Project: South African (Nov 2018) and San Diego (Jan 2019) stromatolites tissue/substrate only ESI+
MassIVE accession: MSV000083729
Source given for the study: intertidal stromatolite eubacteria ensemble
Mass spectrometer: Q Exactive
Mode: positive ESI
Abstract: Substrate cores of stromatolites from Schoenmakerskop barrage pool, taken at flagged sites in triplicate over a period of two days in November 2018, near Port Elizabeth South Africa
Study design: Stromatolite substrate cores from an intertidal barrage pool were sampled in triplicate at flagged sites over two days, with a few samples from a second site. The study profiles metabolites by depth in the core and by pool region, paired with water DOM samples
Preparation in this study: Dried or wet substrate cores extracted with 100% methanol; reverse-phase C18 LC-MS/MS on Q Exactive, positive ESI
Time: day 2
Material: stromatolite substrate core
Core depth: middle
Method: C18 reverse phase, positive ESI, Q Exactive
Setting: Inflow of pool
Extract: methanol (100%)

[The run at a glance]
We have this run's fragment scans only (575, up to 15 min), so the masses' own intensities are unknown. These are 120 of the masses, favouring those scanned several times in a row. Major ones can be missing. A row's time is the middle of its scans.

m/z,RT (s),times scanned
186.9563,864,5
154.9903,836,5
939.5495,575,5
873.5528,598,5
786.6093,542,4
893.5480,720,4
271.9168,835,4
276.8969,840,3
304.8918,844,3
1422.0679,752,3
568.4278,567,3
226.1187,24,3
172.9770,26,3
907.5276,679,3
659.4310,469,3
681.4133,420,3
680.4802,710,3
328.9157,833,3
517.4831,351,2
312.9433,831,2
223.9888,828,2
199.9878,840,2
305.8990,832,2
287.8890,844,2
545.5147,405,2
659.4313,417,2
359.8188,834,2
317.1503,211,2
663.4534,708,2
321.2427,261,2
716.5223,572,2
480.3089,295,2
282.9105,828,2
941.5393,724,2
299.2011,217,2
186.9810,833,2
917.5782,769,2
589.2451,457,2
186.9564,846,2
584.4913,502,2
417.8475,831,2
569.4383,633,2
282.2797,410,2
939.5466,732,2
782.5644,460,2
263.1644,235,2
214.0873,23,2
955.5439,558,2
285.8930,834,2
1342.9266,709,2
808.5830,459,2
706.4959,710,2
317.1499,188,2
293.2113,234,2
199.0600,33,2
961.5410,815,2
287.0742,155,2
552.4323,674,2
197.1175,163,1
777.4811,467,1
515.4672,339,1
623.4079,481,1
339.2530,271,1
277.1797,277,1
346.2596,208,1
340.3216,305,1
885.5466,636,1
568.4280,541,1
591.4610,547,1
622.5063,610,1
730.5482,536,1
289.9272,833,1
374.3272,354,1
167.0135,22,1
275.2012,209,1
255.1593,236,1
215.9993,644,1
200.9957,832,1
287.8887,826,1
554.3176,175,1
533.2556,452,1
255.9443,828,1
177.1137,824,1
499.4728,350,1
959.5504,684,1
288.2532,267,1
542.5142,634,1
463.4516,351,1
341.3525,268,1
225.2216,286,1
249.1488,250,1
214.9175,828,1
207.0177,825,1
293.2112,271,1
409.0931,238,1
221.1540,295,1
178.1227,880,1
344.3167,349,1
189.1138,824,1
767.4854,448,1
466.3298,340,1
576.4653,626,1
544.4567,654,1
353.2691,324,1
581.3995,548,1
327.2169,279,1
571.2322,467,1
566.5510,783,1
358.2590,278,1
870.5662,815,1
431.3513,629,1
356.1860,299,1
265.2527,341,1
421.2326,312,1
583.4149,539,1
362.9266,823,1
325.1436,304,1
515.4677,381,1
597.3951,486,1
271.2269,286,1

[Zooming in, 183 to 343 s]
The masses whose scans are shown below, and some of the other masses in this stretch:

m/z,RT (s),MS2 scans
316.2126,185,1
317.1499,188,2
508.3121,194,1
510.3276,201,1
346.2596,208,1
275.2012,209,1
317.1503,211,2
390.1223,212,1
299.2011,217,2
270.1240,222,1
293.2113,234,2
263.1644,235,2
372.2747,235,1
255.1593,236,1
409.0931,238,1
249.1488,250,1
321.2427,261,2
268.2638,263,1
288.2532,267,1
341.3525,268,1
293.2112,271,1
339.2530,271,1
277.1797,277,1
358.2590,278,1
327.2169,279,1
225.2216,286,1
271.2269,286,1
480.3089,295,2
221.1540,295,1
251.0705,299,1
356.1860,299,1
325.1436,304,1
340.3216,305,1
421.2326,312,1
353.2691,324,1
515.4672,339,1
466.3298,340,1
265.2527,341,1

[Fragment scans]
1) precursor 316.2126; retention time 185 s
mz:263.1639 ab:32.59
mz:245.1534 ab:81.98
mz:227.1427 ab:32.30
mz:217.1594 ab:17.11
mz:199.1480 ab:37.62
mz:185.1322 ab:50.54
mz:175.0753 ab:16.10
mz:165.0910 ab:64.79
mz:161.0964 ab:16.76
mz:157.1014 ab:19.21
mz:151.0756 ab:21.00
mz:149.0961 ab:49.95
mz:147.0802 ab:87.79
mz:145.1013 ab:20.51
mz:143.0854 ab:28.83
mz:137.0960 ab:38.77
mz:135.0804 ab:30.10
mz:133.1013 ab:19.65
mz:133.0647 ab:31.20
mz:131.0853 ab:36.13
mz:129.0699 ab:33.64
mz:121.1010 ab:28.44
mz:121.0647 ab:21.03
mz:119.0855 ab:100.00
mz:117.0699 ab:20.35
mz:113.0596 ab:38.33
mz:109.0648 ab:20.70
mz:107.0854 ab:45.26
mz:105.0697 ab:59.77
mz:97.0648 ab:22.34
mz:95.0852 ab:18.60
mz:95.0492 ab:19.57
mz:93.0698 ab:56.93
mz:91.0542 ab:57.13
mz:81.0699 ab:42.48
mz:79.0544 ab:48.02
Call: Ion C16H30NO5+, likely [M+NH4]+ of C16H26O5; structure open. (p = 0.92).
Peak formulas, by exact mass:
79.0544 = C6H7+
81.0699 = C6H9+
91.0542 = C7H7+
93.0698 = C7H9+
95.0492 = C6H7O+
95.0852 = C7H11+
97.0648 = C6H9O+
105.0697 = C8H9+
107.0854 = C8H11+
109.0648 = C7H9O+
113.0596 = C6H9O2+
117.0699 = C9H9+
119.0855 = C9H11+
121.0647 = C8H9O+
121.1010 = C9H13+
129.0699 = C10H9+
131.0853 = C10H11+
133.0647 = C9H9O+
133.1013 = C10H13+
135.0804 = C9H11O+
137.0960 = C9H13O+
143.0854 = C11H11+
145.1013 = C11H13+
147.0802 = C10H11O+
149.0961 = C10H13O+
151.0756 = C9H11O2+
157.1014 = C12H13+
161.0964 = C11H13O+
165.0910 = C10H13O2+
185.1322 = C14H17+
199.1480 = C15H19+
217.1594 = C15H21O+
227.1427 = C16H19O+
245.1534 = C16H21O2+
263.1639 = C16H23O3+ loss of 2 H2O + NH3

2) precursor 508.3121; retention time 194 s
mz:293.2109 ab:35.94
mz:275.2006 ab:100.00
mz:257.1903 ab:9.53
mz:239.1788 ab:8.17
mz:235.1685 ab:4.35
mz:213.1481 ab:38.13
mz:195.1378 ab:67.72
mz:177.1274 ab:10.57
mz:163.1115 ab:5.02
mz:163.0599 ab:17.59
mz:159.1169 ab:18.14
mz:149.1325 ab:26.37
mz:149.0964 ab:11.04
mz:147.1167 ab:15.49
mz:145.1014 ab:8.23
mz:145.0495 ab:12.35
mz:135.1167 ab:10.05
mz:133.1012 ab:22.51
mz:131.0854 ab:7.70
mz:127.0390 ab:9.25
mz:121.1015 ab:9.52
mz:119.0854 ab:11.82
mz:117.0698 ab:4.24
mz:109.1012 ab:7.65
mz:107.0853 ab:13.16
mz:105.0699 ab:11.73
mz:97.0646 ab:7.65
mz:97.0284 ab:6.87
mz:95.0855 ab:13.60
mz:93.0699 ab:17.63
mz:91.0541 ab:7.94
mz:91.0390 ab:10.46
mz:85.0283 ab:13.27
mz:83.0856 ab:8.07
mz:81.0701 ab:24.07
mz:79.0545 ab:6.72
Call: Ion C24H46NO10+, likely [M+NH4]+ of C24H42O10; structure open. (p = 0.97).
Peak formulas, by exact mass:
79.0545 = C6H7+
81.0701 = C6H9+
83.0856 = C6H11+
85.0283 = C4H5O2+
91.0390 = C3H7O3+
91.0541 = C7H7+
93.0699 = C7H9+
95.0855 = C7H11+
97.0284 = C5H5O2+
97.0646 = C6H9O+
105.0699 = C8H9+
107.0853 = C8H11+
109.1012 = C8H13+
117.0698 = C9H9+
119.0854 = C9H11+
121.1015 = C9H13+
127.0390 = C6H7O3+
131.0854 = C10H11+
133.1012 = C10H13+
135.1167 = C10H15+
145.0495 = C6H9O4+
145.1014 = C11H13+
147.1167 = C11H15+
149.0964 = C10H13O+
149.1325 = C11H17+
159.1169 = C12H15+
163.0599 = C6H11O5+
163.1115 = C11H15O+
177.1274 = C12H17O+
195.1378 = C12H19O2+
213.1481 = C12H21O3+
235.1685 = C15H23O2+
239.1788 = C18H23+
257.1903 = C18H25O+
275.2006 = C18H27O2+

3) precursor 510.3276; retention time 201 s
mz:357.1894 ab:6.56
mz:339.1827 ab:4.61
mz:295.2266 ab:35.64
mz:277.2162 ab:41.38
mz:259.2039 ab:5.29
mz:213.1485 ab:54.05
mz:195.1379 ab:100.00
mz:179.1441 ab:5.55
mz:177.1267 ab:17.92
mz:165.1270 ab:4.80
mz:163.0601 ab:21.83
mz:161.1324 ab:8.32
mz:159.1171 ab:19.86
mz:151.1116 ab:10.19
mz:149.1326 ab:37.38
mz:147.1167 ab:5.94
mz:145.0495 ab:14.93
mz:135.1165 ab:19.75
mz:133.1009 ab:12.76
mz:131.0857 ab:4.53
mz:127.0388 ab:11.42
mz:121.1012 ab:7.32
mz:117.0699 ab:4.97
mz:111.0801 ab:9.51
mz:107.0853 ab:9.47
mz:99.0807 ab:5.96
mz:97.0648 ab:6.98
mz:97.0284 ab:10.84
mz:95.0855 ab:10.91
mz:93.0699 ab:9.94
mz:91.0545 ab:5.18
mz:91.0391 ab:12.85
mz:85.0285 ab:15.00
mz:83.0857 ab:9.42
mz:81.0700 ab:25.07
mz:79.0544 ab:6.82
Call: Ion C24H48NO10+, likely [M+NH4]+ of C24H44O10; structure open. (p = 0.96).
Peak formulas, by exact mass:
79.0544 = C6H7+
81.0700 = C6H9+
83.0857 = C6H11+
85.0285 = C4H5O2+
91.0391 = C3H7O3+
91.0545 = C7H7+
93.0699 = C7H9+
95.0855 = C7H11+
97.0284 = C5H5O2+
97.0648 = C6H9O+
99.0807 = C6H11O+
107.0853 = C8H11+
111.0801 = C7H11O+
117.0699 = C9H9+
121.1012 = C9H13+
127.0388 = C6H7O3+
131.0857 = C10H11+
133.1009 = C10H13+
135.1165 = C10H15+
145.0495 = C6H9O4+
147.1167 = C11H15+
149.1326 = C11H17+
151.1116 = C10H15O+
159.1171 = C12H15+
161.1324 = C12H17+
163.0601 = C6H11O5+
165.1270 = C11H17O+
177.1267 = C12H17O+
179.1441 = C12H19O+
195.1379 = C12H19O2+
213.1485 = C12H21O3+
277.2162 = C18H29O2+

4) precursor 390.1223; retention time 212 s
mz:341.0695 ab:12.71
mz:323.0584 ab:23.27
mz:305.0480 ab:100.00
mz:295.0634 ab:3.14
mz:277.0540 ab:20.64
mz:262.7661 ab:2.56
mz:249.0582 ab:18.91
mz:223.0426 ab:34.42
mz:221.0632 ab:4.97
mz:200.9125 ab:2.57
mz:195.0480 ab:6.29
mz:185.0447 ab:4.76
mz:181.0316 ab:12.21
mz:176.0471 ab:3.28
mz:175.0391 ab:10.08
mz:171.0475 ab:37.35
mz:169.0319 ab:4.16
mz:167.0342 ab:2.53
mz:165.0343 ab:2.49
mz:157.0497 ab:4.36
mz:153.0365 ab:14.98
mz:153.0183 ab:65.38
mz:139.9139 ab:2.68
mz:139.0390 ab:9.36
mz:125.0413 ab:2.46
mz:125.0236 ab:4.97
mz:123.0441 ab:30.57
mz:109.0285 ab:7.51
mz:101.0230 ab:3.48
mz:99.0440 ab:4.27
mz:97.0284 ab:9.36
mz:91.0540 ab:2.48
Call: Tentative formulas, best first: C16H24NO8S+ 0.86. If C16H24NO8S+: peaks explained: 341.0695 C15H17O7S+, 323.0584 C15H15O6S+, 305.0480 C15H13O5S+, 277.0540 C14H13O4S+, 249.0582 C13H13O3S+, 223.0426 C11H11O3S+, 221.0632 C12H13O2S+, 195.0480 C10H11O2S+, 185.0447 C8H9O5+, 181.0316 C9H9O2S+, 175.0391 C10H7O3+, 171.0475 C8H11O2S+, 169.0319 C8H9O2S+, 157.0497 C7H9O4+, 153.0365 C8H9OS+, 153.0183 C7H5O4+, 139.0390 C7H7O3+, 125.0236 C6H5O3+, 123.0441 C7H7O2+, 109.0285 C6H5O2+, 99.0440 C5H7O2+, 97.0284 C5H5O2+. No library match.

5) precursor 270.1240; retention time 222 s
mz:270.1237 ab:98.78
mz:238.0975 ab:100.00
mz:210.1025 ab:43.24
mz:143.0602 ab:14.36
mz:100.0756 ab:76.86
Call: Ion C15H16N3O2+, likely [M+H]+ of C15H15N3O2; structure open. (p = 0.76).
Peak formulas, by exact mass:
100.0756 = C5H10NO+
143.0602 = C9H7N2+
210.1025 = C13H12N3+ loss of C2H4O2
238.0975 = C14H12N3O+ loss of CH4O
270.1237 = precursor

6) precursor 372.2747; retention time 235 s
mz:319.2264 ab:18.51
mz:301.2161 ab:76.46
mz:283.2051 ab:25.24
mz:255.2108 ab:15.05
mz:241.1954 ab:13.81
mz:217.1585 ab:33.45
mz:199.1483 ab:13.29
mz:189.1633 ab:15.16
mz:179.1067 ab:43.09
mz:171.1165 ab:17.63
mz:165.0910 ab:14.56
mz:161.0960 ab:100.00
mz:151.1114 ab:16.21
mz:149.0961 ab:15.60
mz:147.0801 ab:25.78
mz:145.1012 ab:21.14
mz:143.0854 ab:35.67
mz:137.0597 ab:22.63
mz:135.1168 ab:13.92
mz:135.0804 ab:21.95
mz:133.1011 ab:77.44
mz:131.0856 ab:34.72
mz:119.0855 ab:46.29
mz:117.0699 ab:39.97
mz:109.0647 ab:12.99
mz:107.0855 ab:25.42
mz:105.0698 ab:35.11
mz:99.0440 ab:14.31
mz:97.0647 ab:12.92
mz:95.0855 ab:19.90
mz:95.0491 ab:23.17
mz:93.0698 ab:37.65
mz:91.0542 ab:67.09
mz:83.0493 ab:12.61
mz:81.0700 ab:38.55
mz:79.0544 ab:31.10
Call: Ion C20H38NO5+, likely [M+NH4]+ of C20H34O5; structure open. (p = 0.92).
Peak formulas, by exact mass:
79.0544 = C6H7+
81.0700 = C6H9+
83.0493 = C5H7O+
91.0542 = C7H7+
93.0698 = C7H9+
95.0491 = C6H7O+
95.0855 = C7H11+
97.0647 = C6H9O+
99.0440 = C5H7O2+
105.0698 = C8H9+
107.0855 = C8H11+
109.0647 = C7H9O+
117.0699 = C9H9+
119.0855 = C9H11+
131.0856 = C10H11+
133.1011 = C10H13+
135.0804 = C9H11O+
135.1168 = C10H15+
137.0597 = C8H9O2+
143.0854 = C11H11+
145.1012 = C11H13+
147.0801 = C10H11O+
149.0961 = C10H13O+
151.1114 = C10H15O+
161.0960 = C11H13O+
165.0910 = C10H13O2+
171.1165 = C13H15+
179.1067 = C11H15O2+
189.1633 = C14H21+
199.1483 = C15H19+
241.1954 = C18H25+
255.2108 = C19H27+
283.2051 = C20H27O+
301.2161 = C20H29O2+
319.2264 = C20H31O3+ loss of 2 H2O + NH3
Chance of each structure for C20H34O5 [M+NH4]+:
13,14-dihydro-15-keto-PGF2alpha (LMFA03010027), CCCCCC(=O)CCC1C(O)CC(O)C1CC=CCCCC(=O)O: 35%
not listed: 65%

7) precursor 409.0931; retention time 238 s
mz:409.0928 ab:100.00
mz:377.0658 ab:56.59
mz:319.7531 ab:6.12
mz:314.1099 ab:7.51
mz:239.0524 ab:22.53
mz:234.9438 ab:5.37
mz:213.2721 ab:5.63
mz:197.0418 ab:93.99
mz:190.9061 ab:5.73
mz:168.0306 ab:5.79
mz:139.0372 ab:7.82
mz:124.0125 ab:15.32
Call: Losses from the precursor: CH4O to 377.0658. No confident formula. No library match.

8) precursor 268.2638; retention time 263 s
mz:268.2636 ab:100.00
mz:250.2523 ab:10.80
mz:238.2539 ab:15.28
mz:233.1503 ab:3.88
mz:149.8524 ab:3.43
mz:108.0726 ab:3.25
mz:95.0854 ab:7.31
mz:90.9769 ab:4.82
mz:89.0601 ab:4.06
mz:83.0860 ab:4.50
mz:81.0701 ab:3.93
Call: Ion formula C17H34NO+; adduct and structure open. (p = 0.99).
Peak formulas, by exact mass:
81.0701 = C6H9+
83.0860 = C6H11+
95.0854 = C7H11+
238.2539 = C16H32N+ loss of CH2O
250.2523 = C17H32N+ loss of H2O
268.2636 = precursor

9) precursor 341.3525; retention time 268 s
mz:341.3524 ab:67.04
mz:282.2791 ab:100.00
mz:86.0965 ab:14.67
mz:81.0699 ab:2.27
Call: Ion C21H45N2O+, likely [M+H]+ of C21H44N2O; structure open. (p = 0.84). Likely class: Fatty Acyls.
Peak formulas, by exact mass:
86.0965 = C5H12N+
282.2791 = C18H36NO+ loss of C3H9N
341.3524 = precursor
Chance of each structure for C21H44N2O [M+H]+:
N-[2-[ethyl(methyl)amino]ethyl]hexadecanamide, CCCCCCCCCCCCCCCC(=O)NCCN(C)CC: 24%
not listed: 76%

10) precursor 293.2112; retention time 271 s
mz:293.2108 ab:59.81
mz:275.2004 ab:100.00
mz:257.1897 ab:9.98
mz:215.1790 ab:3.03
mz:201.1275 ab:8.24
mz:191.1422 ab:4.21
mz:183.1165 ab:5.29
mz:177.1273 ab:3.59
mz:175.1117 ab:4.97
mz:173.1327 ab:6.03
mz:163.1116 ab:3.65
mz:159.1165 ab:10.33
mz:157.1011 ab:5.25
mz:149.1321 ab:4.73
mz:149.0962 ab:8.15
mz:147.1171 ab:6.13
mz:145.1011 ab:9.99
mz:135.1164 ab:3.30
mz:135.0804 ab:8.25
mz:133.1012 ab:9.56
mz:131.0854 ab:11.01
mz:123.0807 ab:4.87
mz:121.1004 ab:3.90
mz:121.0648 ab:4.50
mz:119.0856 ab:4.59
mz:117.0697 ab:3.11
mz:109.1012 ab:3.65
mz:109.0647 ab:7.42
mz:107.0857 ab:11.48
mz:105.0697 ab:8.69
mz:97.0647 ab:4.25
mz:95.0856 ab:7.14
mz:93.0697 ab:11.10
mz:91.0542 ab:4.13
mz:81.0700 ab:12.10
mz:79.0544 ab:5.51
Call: Level 2: 8-[3-oxo-2-[(E)-pent-2-enyl]cyclopenten-1-yl]octanoic acid | C18H28O3 | [M+H]+ | C(CCCC(=O)O)CCCC1=C(CC=CCC)C(=O)CC1.
Peak formulas, by exact mass:
79.0544 = C6H7+
81.0700 = C6H9+
91.0542 = C7H7+
93.0697 = C7H9+
95.0856 = C7H11+
97.0647 = C6H9O+
105.0697 = C8H9+
107.0857 = C8H11+
109.0647 = C7H9O+
109.1012 = C8H13+
117.0697 = C9H9+
119.0856 = C9H11+
121.0648 = C8H9O+
121.1004 = C9H13+
123.0807 = C8H11O+
131.0854 = C10H11+
133.1012 = C10H13+
135.0804 = C9H11O+
135.1164 = C10H15+
145.1011 = C11H13+
147.1171 = C11H15+
149.0962 = C10H13O+
149.1321 = C11H17+
157.1011 = C12H13+
159.1165 = C12H15+
163.1116 = C11H15O+
173.1327 = C13H17+
175.1117 = C12H15O+
177.1273 = C12H17O+
191.1422 = C13H19O+
257.1897 = C18H25O+ loss of 2 H2O
275.2004 = C18H27O2+ loss of H2O
293.2108 = precursor

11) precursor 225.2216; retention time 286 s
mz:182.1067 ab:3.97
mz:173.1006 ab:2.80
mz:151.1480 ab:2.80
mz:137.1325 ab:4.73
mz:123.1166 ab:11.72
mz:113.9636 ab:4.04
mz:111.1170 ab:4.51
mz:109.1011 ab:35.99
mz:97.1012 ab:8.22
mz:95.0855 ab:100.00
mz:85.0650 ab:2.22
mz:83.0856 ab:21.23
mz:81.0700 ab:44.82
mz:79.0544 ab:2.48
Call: Ion formula C15H29O+; adduct and structure open. (p = 1.00).
Peak formulas, by exact mass:
81.0700 = C6H9+
83.0856 = C6H11+
95.0855 = C7H11+
97.1012 = C7H13+
109.1011 = C8H13+
111.1170 = C8H15+
123.1166 = C9H15+
137.1325 = C10H17+ loss of C5H12O

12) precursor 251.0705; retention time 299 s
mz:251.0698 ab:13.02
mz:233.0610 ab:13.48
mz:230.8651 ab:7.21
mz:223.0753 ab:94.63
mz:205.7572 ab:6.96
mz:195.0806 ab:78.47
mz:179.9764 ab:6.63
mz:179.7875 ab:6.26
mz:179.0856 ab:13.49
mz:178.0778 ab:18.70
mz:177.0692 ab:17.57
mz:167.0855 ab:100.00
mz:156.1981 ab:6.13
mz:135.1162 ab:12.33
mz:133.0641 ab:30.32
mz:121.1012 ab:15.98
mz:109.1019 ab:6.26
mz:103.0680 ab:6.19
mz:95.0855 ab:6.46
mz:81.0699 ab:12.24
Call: Ion C16H11O3+, likely [M+H]+ of C16H10O3; structure open. (p = 0.94).
Peak formulas, by exact mass:
167.0855 = C13H11+ loss of C3O3
177.0692 = C14H9+ loss of C2H2O3
178.0778 = C14H10+•
179.0856 = C14H11+ loss of C2O3
195.0806 = C14H11O+ loss of C2O2
223.0753 = C15H11O2+ loss of CO
251.0698 = precursor
Chance of each structure for C16H10O3 [M+H]+:
2-oxo-3-phenylchromene-4-carbaldehyde, O=Cc1c(-c2ccccc2)c(=O)oc2ccccc12: 8%
2,3-Diphenylmaleic anhydride, O=C1OC(=O)C(c2ccccc2)=C1c1ccccc1: 7%
O=Cc1ccccc1-c1cc2ccccc2oc1=O (in silico): 7%
not listed: 78%

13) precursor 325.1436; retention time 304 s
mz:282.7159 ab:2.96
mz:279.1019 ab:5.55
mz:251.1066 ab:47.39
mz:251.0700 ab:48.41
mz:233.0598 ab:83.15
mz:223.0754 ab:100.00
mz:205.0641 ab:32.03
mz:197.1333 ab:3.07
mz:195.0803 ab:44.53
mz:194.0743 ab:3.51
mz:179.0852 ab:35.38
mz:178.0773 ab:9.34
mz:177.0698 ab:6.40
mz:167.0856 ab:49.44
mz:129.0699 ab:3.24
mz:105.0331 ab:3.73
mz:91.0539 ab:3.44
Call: Ion formula C20H21O4+; adduct and structure open. (p = 0.99).
Peak formulas, by exact mass:
167.0856 = C13H11+
177.0698 = C14H9+
179.0852 = C14H11+
195.0803 = C14H11O+
205.0641 = C15H9O+
223.0754 = C15H11O2+
251.0700 = C16H11O3+ loss of C4H10O
251.1066 = C17H15O2+ loss of C3H6O2
279.1019 = C18H15O3+ loss of C2H6O

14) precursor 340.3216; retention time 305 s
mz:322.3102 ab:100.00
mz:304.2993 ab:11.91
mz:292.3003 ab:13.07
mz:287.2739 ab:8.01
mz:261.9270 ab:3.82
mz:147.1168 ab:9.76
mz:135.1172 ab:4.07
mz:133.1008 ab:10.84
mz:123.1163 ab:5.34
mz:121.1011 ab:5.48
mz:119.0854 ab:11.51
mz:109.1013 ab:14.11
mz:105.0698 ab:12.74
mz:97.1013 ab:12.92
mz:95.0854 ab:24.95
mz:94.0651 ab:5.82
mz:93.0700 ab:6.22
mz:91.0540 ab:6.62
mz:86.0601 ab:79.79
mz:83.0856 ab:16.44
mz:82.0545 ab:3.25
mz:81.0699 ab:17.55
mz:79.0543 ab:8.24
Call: Ion C21H42NO2+, likely [M+H]+ of C21H41NO2; structure open. (p = 0.90).
Peak formulas, by exact mass:
79.0543 = C6H7+
81.0699 = C6H9+
83.0856 = C6H11+
86.0601 = C4H8NO+
91.0540 = C7H7+
93.0700 = C7H9+
94.0651 = C6H8N+
95.0854 = C7H11+
97.1013 = C7H13+
105.0698 = C8H9+
109.1013 = C8H13+
119.0854 = C9H11+
121.1011 = C9H13+
123.1163 = C9H15+
133.1008 = C10H13+
135.1172 = C10H15+
147.1168 = C11H15+
287.2739 = C21H35+ loss of 2 H2O + NH3
292.3003 = C20H38N+ loss of CH4O2
304.2993 = C21H38N+ loss of 2 H2O
322.3102 = C21H40NO+ loss of H2O

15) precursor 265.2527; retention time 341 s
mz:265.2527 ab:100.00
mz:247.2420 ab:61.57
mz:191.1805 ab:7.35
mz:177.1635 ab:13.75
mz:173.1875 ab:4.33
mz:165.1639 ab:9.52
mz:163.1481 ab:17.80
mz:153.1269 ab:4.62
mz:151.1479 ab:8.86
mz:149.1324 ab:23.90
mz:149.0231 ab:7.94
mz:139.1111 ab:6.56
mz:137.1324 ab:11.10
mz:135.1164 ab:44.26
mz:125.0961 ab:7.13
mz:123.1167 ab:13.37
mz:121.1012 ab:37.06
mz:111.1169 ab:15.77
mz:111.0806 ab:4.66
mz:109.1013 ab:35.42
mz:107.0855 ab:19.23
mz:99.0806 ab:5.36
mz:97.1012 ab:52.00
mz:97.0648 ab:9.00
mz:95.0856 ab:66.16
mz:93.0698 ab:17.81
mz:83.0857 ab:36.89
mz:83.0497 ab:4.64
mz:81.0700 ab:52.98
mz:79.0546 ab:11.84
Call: Lipid FA 18:1 (C18H34O2, [M+H-H2O]+), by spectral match. Double-bond position and branching are not determined.
Peak formulas, by exact mass:
79.0546 = C6H7+
81.0700 = C6H9+
83.0857 = C6H11+
93.0698 = C7H9+
95.0856 = C7H11+
97.0648 = C6H9O+
97.1012 = C7H13+
99.0806 = C6H11O+
107.0855 = C8H11+
109.1013 = C8H13+
111.0806 = C7H11O+
111.1169 = C8H15+
121.1012 = C9H13+
123.1167 = C9H15+
125.0961 = C8H13O+
135.1164 = C10H15+
137.1324 = C10H17+
139.1111 = C9H15O+
149.1324 = C11H17+
151.1479 = C11H19+
153.1269 = C10H17O+
163.1481 = C12H19+
165.1639 = C12H21+
177.1635 = C13H21+ loss of C5H12O
247.2420 = C18H31+ loss of H2O
265.2527 = precursor

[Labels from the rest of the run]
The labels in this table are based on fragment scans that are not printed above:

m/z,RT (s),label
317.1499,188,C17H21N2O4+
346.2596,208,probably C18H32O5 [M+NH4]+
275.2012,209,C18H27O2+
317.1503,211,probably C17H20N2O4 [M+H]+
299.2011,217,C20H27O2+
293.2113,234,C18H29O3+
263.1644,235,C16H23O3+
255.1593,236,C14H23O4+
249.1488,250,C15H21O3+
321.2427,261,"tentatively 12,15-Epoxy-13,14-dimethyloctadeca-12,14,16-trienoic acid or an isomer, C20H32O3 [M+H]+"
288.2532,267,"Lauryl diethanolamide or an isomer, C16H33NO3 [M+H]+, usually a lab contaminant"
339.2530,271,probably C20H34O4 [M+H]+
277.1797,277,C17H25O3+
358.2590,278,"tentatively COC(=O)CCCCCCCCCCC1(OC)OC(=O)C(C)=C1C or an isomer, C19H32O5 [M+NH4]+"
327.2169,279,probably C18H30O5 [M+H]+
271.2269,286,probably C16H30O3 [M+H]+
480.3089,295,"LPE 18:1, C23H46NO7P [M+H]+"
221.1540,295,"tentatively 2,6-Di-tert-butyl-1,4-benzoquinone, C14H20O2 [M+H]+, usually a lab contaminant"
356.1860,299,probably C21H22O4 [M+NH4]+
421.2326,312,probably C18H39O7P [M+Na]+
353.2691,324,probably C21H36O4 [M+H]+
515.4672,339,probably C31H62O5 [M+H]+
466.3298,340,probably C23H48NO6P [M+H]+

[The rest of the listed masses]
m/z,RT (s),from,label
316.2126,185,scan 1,probably C16H26O5 [M+NH4]+
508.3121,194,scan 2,probably C24H42O10 [M+NH4]+
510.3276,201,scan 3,probably C24H44O10 [M+NH4]+
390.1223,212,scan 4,no label
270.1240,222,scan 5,probably C15H15N3O2 [M+H]+
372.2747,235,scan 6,probably C20H34O5 [M+NH4]+
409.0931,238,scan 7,no label
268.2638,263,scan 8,C17H34NO+
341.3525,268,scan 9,probably C21H44N2O [M+H]+
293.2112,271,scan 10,"putatively 8-[3-oxo-2-[(E)-pent-2-enyl]cyclopenten-1-yl]octanoic acid, C18H28O3 [M+H]+"
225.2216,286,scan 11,C15H29O+
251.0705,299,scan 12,probably C16H10O3 [M+H]+
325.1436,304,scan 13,C20H21O4+
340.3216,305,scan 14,probably C21H41NO2 [M+H]+
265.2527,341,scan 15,"putatively FA 18:1, C18H34O2 [M+H-H2O]+"